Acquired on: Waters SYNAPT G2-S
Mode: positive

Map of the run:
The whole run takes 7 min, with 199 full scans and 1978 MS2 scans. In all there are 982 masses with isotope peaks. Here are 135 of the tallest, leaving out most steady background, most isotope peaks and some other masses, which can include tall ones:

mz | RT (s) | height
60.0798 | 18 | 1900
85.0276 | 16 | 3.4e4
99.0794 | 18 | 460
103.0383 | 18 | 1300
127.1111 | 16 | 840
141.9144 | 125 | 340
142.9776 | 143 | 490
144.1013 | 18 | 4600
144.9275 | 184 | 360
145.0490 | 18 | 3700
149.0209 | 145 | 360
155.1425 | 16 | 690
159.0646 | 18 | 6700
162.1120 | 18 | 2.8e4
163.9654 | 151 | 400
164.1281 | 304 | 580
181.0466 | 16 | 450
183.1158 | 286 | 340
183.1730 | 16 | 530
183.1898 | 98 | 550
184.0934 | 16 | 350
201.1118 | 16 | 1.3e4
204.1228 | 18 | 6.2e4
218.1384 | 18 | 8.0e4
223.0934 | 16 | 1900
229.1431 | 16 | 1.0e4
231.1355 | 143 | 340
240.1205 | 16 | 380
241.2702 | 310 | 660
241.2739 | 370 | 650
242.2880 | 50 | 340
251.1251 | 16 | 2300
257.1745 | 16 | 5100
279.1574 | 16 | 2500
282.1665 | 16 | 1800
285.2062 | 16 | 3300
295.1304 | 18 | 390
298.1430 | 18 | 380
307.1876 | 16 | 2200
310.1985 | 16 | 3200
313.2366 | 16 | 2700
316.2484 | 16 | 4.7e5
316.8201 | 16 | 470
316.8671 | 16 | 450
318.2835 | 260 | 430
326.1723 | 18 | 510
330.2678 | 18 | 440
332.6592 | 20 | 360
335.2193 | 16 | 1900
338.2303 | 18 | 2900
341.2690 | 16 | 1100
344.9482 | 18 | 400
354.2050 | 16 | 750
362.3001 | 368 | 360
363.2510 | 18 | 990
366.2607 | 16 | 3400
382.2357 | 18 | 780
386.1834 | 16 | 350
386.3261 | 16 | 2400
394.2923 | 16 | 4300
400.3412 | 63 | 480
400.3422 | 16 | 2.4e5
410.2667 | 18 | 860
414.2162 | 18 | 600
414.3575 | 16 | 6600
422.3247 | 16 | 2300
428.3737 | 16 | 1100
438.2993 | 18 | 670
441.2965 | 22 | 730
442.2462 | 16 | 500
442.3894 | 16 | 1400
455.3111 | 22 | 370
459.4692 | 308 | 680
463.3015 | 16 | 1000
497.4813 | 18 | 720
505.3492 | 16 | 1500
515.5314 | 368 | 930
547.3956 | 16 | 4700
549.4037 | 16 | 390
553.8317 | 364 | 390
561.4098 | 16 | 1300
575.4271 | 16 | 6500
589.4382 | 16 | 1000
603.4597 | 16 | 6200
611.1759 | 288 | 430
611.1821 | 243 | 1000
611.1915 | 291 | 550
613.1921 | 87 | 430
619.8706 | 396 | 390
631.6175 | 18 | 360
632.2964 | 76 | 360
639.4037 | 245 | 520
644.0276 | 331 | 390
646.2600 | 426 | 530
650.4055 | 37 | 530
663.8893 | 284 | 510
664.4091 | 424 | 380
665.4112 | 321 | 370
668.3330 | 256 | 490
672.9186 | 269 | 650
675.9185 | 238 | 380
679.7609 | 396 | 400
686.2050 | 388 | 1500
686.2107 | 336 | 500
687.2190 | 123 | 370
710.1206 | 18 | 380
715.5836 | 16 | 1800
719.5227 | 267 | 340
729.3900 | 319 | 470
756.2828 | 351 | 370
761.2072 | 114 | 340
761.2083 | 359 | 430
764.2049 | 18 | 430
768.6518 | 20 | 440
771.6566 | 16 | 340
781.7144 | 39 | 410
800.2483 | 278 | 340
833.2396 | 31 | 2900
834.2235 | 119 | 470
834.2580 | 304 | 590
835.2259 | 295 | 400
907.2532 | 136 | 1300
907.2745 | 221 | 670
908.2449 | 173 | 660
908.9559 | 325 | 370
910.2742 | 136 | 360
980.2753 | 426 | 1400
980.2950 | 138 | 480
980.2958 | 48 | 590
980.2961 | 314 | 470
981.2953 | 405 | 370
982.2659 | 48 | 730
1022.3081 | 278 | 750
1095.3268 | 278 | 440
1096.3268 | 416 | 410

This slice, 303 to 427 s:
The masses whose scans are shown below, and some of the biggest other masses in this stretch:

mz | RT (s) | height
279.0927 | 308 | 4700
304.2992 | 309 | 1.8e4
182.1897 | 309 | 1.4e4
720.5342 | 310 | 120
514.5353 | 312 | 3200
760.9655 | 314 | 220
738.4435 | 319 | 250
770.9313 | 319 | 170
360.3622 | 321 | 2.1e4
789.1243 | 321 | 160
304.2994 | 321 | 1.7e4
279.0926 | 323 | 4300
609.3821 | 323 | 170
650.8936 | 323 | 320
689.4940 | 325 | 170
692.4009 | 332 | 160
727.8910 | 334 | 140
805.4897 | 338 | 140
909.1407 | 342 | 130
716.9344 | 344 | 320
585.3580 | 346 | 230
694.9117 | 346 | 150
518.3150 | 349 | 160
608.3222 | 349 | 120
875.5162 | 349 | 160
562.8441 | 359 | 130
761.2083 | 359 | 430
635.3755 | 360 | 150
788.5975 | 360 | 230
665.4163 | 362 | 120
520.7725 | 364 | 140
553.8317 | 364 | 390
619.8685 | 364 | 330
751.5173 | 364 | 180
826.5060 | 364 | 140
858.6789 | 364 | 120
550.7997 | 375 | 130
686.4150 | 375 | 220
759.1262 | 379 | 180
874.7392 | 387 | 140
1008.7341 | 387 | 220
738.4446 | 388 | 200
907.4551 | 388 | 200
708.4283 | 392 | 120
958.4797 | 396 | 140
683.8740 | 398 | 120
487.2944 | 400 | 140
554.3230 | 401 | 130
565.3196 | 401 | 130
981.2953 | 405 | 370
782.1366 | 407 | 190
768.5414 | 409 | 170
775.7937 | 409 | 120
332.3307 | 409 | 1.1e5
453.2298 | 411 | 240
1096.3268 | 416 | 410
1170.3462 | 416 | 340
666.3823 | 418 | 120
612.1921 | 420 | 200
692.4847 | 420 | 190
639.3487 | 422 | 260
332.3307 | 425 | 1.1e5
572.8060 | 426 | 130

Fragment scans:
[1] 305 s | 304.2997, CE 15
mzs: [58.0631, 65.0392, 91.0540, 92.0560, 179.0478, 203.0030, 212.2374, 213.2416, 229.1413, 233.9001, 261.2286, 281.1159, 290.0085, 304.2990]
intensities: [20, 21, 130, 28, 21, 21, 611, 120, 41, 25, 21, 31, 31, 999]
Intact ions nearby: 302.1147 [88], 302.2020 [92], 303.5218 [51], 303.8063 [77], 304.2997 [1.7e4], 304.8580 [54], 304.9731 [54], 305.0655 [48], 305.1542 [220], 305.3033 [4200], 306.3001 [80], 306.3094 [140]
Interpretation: Ion formula probably C21H38N+. This spectrum alone may not be enough to confirm it. Confidence 0.67.
Annotated peaks: m/z 91.0540 C7H7+; m/z 212.2374 C14H30N+ loss of C7H8; m/z 304.2990 C21H38N+ precursor
Ranked candidates for C21H38N [M]+: Benzododecinium, CCCCCCCCCCCC[N+](C)(C)Cc1ccccc1: 0.54; none of these: 0.46

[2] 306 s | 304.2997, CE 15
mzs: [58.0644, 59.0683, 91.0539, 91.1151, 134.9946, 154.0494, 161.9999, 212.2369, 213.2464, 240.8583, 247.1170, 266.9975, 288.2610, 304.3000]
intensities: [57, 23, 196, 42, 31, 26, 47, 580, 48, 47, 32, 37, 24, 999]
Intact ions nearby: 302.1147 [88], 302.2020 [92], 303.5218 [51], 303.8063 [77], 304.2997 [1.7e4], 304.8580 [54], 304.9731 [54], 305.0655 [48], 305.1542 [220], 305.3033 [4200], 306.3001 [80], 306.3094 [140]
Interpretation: Ion formula probably C21H38N+. This spectrum alone may not be enough to confirm it. Confidence 0.67.
Annotated peaks: m/z 58.0644 C3H8N+; m/z 91.0539 C7H7+; m/z 212.2369 C14H30N+ loss of C7H8; m/z 304.3000 C21H38N+ precursor
Ranked candidates for C21H38N [M]+: Benzododecinium, CCCCCCCCCCCC[N+](C)(C)Cc1ccccc1: 0.54; none of these: 0.46

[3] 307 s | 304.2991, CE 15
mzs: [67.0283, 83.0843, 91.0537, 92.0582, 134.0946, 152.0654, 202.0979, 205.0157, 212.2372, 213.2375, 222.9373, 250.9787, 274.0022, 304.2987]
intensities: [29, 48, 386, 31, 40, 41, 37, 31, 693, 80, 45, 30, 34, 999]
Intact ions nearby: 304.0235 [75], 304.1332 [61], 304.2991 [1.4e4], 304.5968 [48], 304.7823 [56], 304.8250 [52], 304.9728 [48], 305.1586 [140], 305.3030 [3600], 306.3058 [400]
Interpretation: Tentatively Benzododecinium, CCCCCCCCCCCC[N+](C)(C)Cc1ccccc1 or a related isomer (C21H38N, [M]+). This spectrum alone may not be enough to confirm it. Confidence 0.65.
Annotated peaks: m/z 83.0843 C6H11+; m/z 91.0537 C7H7+; m/z 134.0946 C9H12N+; m/z 212.2372 C14H30N+ loss of C7H8; m/z 304.2987 C21H38N+ precursor

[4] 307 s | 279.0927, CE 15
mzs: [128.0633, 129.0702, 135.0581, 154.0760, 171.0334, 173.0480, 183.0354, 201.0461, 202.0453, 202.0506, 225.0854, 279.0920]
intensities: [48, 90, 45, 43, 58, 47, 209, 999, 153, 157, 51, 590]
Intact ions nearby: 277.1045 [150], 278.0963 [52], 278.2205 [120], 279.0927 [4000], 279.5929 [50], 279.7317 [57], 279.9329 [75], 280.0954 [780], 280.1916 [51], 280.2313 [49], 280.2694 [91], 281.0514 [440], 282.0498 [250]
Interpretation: C18H16OP+; most likely C18H15OP as [M+H]+. No structure assigned. Confidence 0.93. Likely class: Benzene and substituted derivatives. A better scan would help confirm this.
Annotated peaks: m/z 201.0461 C12H10OP+ loss of C6H6; m/z 279.0920 C18H16OP+ precursor
Ranked candidates for C18H15OP [M+H]+: Triphenylphosphine oxide, O=P(c1ccccc1)(c1ccccc1)c1ccccc1: 0.10; none of these: 0.90

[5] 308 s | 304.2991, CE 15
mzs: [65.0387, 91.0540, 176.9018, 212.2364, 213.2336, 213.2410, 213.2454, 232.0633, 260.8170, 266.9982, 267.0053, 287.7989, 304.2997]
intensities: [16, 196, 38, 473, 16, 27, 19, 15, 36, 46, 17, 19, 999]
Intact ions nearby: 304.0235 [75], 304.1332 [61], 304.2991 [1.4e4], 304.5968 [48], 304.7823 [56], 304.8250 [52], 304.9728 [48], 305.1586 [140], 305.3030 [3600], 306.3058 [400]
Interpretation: Formula candidates: C21H38N+, score 0.51. If C21H38N+: peaks explained: 212.2364 C14H30N+, 91.0540 C7H7+.

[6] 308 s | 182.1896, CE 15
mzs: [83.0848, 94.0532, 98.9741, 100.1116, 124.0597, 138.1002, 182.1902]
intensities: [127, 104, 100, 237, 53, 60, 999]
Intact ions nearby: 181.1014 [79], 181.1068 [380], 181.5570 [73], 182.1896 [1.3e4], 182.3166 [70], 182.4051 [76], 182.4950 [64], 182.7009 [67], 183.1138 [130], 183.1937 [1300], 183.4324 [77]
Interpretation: The ion is C12H24N+. A better scan would help confirm this. Confidence 0.98.
Annotated peaks: m/z 83.0848 C6H11+ loss of C6H13N; m/z 100.1116 C6H14N+ loss of C6H10; m/z 182.1902 C12H24N+ precursor

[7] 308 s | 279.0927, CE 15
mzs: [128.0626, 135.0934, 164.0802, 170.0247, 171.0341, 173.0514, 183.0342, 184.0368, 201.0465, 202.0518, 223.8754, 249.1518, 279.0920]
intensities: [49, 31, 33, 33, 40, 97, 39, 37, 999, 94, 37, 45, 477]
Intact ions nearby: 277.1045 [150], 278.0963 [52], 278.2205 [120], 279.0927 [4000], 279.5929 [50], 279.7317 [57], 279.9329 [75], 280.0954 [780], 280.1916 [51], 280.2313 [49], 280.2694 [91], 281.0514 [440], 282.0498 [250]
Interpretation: Tentatively Triphenylphosphine oxide, O=P(c1ccccc1)(c1ccccc1)c1ccccc1 (C18H15OP, [M+H]+). Confidence 0.69. Likely class: Benzene and substituted derivatives.
Annotated peaks: m/z 201.0465 C12H10OP+ loss of C6H6; m/z 279.0920 C18H16OP+ precursor
Ranked candidates for C18H15OP [M+H]+: Triphenylphosphine oxide, O=P(c1ccccc1)(c1ccccc1)c1ccccc1: 0.69; none of these: 0.31

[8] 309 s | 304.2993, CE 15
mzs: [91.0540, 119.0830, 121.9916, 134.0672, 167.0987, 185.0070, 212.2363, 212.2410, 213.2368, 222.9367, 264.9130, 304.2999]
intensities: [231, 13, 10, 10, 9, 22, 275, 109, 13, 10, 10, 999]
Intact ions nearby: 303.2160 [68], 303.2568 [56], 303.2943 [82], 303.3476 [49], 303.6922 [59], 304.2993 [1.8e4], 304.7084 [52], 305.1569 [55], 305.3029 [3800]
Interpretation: Likely Benzododecinium, CCCCCCCCCCCC[N+](C)(C)Cc1ccccc1 or a close isomer (C21H38N, [M]+). Confidence 0.90. Likely class: Benzene and substituted derivatives. A better scan would help confirm this.
Annotated peaks: m/z 91.0540 C7H7+; m/z 119.0830 C9H11+; m/z 212.2363 C14H30N+ loss of C7H8; m/z 304.2999 C21H38N+ precursor

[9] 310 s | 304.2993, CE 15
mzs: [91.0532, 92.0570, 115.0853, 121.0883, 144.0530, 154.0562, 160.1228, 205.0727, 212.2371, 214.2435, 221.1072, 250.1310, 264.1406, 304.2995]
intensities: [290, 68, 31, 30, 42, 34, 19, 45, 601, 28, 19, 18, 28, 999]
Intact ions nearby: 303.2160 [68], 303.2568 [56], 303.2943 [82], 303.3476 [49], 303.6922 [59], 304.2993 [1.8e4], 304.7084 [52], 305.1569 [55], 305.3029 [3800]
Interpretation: Tentatively Benzododecinium, CCCCCCCCCCCC[N+](C)(C)Cc1ccccc1 or a related isomer (C21H38N, [M]+). This spectrum alone may not be enough to confirm it. Confidence 0.63.
Annotated peaks: m/z 91.0532 C7H7+; m/z 212.2371 C14H30N+ loss of C7H8; m/z 304.2995 C21H38N+ precursor

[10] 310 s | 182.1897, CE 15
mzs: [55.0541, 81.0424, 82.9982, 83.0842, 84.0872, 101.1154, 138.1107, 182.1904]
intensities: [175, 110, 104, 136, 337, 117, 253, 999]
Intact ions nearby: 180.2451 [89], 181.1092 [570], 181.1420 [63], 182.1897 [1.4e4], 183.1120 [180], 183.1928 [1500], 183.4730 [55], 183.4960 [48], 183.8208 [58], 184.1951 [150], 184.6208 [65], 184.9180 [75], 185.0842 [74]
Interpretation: Ion formula probably C12H24N+.

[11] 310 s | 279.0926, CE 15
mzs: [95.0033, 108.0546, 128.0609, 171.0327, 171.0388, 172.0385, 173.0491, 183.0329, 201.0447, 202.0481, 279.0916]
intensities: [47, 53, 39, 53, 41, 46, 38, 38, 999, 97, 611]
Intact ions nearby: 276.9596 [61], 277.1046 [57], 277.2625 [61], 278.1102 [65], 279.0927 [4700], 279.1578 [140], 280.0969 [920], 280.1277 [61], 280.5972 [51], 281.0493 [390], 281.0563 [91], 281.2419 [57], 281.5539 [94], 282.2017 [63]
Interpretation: Tentatively Triphenylphosphine oxide, O=P(c1ccccc1)(c1ccccc1)c1ccccc1 (C18H15OP, [M+H]+). Confidence 0.70. Likely class: Benzene and substituted derivatives.
Annotated peaks: m/z 201.0447 C12H10OP+ loss of C6H6; m/z 279.0916 C18H16OP+ precursor
Ranked candidates for C18H15OP [M+H]+: Triphenylphosphine oxide, O=P(c1ccccc1)(c1ccccc1)c1ccccc1: 0.70; none of these: 0.30

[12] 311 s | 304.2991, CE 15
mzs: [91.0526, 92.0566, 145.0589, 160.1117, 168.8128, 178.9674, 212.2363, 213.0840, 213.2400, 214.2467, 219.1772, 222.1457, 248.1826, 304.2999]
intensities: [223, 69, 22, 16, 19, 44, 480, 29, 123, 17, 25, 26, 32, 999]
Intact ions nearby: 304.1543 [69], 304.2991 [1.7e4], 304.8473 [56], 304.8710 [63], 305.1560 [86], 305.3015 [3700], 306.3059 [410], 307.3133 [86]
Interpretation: Tentatively Benzododecinium, CCCCCCCCCCCC[N+](C)(C)Cc1ccccc1 or a related isomer (C21H38N, [M]+). This spectrum alone may not be enough to confirm it. Confidence 0.64.
Annotated peaks: m/z 91.0526 C7H7+; m/z 212.2363 C14H30N+ loss of C7H8; m/z 304.2999 C21H38N+ precursor

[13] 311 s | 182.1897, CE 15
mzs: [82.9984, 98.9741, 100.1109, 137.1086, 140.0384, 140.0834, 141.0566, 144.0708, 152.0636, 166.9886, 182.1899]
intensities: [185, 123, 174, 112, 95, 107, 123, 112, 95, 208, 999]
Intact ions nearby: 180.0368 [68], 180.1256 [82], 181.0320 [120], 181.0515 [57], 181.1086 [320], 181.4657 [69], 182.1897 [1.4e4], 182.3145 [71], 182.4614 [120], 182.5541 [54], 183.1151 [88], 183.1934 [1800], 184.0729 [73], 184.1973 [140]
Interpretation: Ion formula probably C12H24N+.

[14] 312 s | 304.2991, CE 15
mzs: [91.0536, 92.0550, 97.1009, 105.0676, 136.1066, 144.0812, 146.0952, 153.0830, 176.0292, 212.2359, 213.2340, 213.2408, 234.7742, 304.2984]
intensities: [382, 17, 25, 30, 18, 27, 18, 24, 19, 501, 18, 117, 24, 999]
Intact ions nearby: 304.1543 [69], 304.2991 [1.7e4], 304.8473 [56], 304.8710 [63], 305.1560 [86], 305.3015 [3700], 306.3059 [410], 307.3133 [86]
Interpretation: Likely Benzododecinium, CCCCCCCCCCCC[N+](C)(C)Cc1ccccc1 or a close isomer (C21H38N, [M]+). Confidence 0.90. Likely class: Benzene and substituted derivatives. A better scan would help confirm this.
Annotated peaks: m/z 91.0536 C7H7+; m/z 97.1009 C7H13+; m/z 105.0676 C8H9+; m/z 212.2359 C14H30N+ loss of C7H8; m/z 304.2984 C21H38N+ precursor

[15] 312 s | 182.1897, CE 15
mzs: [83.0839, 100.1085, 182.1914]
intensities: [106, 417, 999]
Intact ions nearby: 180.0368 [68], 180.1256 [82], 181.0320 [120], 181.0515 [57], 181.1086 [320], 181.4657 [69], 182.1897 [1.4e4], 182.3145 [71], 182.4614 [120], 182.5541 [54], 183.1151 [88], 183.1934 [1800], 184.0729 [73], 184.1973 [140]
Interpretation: The ion is C12H24N+. A better scan would help confirm this.

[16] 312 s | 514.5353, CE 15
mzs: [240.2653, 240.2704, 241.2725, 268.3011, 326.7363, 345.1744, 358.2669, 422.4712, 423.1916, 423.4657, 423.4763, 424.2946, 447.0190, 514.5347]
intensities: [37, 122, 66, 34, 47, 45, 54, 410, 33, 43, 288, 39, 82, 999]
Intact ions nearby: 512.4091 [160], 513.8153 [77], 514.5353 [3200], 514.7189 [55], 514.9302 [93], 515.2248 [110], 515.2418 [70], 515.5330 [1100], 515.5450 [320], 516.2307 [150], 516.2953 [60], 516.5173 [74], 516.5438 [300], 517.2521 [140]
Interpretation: Formula candidates: C36H68N+, score 0.32.

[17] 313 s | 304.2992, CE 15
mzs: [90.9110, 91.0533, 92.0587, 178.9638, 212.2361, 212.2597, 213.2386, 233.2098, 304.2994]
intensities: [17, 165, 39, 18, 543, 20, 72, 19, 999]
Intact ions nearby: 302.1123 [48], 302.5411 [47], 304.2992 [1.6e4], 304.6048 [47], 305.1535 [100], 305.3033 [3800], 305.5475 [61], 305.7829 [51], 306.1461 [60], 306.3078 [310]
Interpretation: Tentatively Benzododecinium, CCCCCCCCCCCC[N+](C)(C)Cc1ccccc1 or a related isomer (C21H38N, [M]+). This spectrum alone may not be enough to confirm it. Confidence 0.65.
Annotated peaks: m/z 91.0533 C7H7+; m/z 212.2361 C14H30N+ loss of C7H8; m/z 304.2994 C21H38N+ precursor

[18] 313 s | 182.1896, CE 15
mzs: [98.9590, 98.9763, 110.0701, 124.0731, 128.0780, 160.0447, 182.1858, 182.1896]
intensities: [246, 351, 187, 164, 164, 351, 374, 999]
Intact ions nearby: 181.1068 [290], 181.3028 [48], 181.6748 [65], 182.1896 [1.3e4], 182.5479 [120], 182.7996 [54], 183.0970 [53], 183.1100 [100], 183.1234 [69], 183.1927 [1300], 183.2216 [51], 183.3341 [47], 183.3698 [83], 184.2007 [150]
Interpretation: Ion formula probably C12H24N+. Some main peaks are unassigned, so the spectrum may be mixed.

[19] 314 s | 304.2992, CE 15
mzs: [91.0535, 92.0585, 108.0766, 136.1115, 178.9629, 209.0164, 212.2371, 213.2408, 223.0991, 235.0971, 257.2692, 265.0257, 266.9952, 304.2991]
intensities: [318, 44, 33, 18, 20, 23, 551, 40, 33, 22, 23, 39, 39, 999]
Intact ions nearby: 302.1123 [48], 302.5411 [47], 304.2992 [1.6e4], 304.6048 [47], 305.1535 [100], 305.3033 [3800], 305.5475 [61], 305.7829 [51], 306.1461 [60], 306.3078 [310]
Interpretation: Tentatively Benzododecinium, CCCCCCCCCCCC[N+](C)(C)Cc1ccccc1 or a related isomer (C21H38N, [M]+). This spectrum alone may not be enough to confirm it. Confidence 0.65.
Annotated peaks: m/z 91.0535 C7H7+; m/z 212.2371 C14H30N+ loss of C7H8; m/z 304.2991 C21H38N+ precursor

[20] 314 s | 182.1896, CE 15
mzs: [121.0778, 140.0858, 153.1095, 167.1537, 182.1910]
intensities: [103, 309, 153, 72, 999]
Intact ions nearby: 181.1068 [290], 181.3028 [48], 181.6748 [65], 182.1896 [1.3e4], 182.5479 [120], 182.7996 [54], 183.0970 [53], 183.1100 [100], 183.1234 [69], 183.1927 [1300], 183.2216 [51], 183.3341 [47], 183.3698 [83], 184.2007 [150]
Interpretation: Ion formula probably C12H24N+. A better scan would help confirm this.

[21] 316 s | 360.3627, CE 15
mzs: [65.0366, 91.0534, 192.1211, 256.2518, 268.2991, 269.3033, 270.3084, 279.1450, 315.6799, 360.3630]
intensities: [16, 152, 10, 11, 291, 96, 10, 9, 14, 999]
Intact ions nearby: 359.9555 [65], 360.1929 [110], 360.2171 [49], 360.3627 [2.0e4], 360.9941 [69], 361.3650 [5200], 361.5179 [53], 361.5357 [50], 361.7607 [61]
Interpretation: Likely Cetalkonium, CCCCCCCCCCCCCCCC[N+](C)(C)Cc1ccccc1 or a close isomer (C25H46N, [M]+). A better scan would help confirm this. Confidence 0.77.
Annotated peaks: m/z 65.0366 C5H5+; m/z 91.0534 C7H7+; m/z 268.2991 C18H38N+ loss of C7H8; m/z 360.3630 C25H46N+ precursor

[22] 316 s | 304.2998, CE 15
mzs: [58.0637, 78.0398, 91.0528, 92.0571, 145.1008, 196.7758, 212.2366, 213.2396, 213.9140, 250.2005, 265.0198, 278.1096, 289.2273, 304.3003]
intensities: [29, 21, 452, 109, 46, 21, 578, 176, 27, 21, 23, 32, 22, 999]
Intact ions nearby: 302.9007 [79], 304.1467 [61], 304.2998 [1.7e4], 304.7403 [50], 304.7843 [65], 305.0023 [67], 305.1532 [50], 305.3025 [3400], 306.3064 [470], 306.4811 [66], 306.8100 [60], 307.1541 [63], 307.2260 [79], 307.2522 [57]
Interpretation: Likely Benzododecinium, CCCCCCCCCCCC[N+](C)(C)Cc1ccccc1 or a close isomer (C21H38N, [M]+). Confidence 0.90. Likely class: Benzene and substituted derivatives. A better scan would help confirm this.
Annotated peaks: m/z 58.0637 C3H8N+; m/z 91.0528 C7H7+; m/z 145.1008 C11H13+; m/z 212.2366 C14H30N+ loss of C7H8; m/z 304.3003 C21H38N+ precursor

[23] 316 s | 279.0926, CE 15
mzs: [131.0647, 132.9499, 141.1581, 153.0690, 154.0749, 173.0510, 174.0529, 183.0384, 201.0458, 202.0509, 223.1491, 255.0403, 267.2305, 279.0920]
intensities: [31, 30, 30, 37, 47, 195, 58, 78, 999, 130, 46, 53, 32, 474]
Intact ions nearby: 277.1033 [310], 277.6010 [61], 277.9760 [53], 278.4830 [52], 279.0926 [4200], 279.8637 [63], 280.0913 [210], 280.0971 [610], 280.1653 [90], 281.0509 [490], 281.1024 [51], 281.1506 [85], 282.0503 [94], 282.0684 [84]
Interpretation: C18H16OP+; most likely C18H15OP as [M+H]+. No structure assigned. Confidence 0.93. Likely class: Benzene and substituted derivatives. A better scan would help confirm this.
Annotated peaks: m/z 201.0458 C12H10OP+ loss of C6H6; m/z 279.0920 C18H16OP+ precursor
Ranked candidates for C18H15OP [M+H]+: Triphenylphosphine oxide, O=P(c1ccccc1)(c1ccccc1)c1ccccc1: 0.10; none of these: 0.90

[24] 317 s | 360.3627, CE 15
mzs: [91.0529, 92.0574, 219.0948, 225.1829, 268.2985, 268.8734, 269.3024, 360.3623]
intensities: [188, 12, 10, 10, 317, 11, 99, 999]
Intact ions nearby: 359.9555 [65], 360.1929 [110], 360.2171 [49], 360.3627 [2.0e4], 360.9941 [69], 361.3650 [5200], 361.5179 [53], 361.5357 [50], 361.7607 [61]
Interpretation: Likely Cetalkonium, CCCCCCCCCCCCCCCC[N+](C)(C)Cc1ccccc1 or a close isomer (C25H46N, [M]+). A better scan would help confirm this. Confidence 0.77.
Annotated peaks: m/z 91.0529 C7H7+; m/z 268.2985 C18H38N+ loss of C7H8; m/z 360.3623 C25H46N+ precursor

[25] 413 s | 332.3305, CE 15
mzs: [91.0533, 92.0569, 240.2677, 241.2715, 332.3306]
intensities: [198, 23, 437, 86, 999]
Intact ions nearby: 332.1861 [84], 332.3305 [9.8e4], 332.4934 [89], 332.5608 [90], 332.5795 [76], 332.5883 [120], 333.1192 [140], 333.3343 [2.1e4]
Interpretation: [M]+ of C23H42N: Benzyl-dimethyl-tetradecylammonium, CCCCCCCCCCCCCC[N+](C)(C)Cc1ccccc1, or an isomer much like it. Confidence 0.97. Likely class: Benzene and substituted derivatives.
Annotated peaks: m/z 91.0533 C7H7+; m/z 240.2677 C16H34N+ loss of C7H8; m/z 332.3306 C23H42N+ precursor

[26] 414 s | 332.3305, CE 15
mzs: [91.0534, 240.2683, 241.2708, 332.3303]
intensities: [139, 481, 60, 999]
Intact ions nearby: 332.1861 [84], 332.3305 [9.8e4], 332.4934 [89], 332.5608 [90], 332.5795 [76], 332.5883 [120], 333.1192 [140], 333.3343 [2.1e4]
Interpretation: [M]+ of C23H42N: Benzyl-dimethyl-tetradecylammonium, CCCCCCCCCCCCCC[N+](C)(C)Cc1ccccc1, or an isomer much like it. Confidence 0.97.
Annotated peaks: m/z 91.0534 C7H7+; m/z 240.2683 C16H34N+ loss of C7H8; m/z 332.3303 C23H42N+ precursor

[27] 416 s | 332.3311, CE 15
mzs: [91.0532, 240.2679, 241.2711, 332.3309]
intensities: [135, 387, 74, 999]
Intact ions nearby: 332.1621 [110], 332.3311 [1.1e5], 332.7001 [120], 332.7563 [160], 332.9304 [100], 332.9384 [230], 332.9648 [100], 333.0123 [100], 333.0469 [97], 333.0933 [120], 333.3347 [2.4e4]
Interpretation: [M]+ of C23H42N: Benzyl-dimethyl-tetradecylammonium, CCCCCCCCCCCCCC[N+](C)(C)Cc1ccccc1, or an isomer much like it. Confidence 0.97. Likely class: Benzene and substituted derivatives.
Annotated peaks: m/z 91.0532 C7H7+; m/z 240.2679 C16H34N+ loss of C7H8; m/z 332.3309 C23H42N+ precursor

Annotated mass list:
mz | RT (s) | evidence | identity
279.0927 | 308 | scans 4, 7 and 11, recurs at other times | tentatively Triphenylphosphine oxide, C18H15OP [M+H]+, usually a lab contaminant (perhaps background, or a peak's tail)
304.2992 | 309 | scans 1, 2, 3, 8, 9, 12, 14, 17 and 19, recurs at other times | likely Benzododecinium or an isomer, C21H38N [M]+, usually a lab contaminant (perhaps background, or a peak's tail)
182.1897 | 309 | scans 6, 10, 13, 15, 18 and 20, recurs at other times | probably C12H24N+ (perhaps background, or a peak's tail)
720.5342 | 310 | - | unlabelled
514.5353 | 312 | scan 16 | unlabelled
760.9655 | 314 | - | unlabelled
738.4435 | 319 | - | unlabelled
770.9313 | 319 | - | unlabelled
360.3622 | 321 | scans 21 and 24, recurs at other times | likely Cetalkonium or an isomer, C25H46N [M]+, usually a lab contaminant (perhaps background, or a peak's tail)
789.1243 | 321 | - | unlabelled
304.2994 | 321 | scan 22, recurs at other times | likely Benzododecinium or an isomer, C21H38N [M]+, usually a lab contaminant (perhaps background, or a peak's tail)
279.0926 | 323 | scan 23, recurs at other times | probably C18H15OP [M+H]+ (perhaps background, or a peak's tail)
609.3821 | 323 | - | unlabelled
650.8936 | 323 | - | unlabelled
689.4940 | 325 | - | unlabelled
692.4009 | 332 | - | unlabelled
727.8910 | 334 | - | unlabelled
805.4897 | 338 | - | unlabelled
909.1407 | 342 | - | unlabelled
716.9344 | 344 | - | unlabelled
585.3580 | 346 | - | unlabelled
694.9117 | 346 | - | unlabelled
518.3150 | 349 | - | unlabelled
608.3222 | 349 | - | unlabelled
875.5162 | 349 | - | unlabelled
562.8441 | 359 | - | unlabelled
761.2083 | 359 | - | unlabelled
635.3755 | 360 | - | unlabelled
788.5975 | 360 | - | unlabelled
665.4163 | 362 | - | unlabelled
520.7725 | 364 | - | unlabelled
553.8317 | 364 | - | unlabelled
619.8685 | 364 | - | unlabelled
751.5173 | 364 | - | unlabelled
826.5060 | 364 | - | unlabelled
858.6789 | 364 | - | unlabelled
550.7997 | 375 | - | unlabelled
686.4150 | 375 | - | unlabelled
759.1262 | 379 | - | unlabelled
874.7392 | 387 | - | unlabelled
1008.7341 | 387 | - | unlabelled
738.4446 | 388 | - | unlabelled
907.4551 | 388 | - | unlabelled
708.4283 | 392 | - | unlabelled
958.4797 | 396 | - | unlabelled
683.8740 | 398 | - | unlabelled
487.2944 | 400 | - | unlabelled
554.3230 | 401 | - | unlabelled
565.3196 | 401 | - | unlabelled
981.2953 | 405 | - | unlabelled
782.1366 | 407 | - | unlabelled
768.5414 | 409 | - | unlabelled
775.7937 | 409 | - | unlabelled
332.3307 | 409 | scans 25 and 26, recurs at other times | Benzyl-dimethyl-tetradecylammonium or an isomer, C23H42N [M]+, usually a lab contaminant (perhaps background, or a peak's tail)
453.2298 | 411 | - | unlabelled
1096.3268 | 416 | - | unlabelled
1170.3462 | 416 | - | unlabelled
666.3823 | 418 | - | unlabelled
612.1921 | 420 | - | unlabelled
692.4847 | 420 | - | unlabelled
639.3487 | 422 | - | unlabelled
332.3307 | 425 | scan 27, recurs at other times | Benzyl-dimethyl-tetradecylammonium or an isomer, C23H42N [M]+, usually a lab contaminant (perhaps background, or a peak's tail)
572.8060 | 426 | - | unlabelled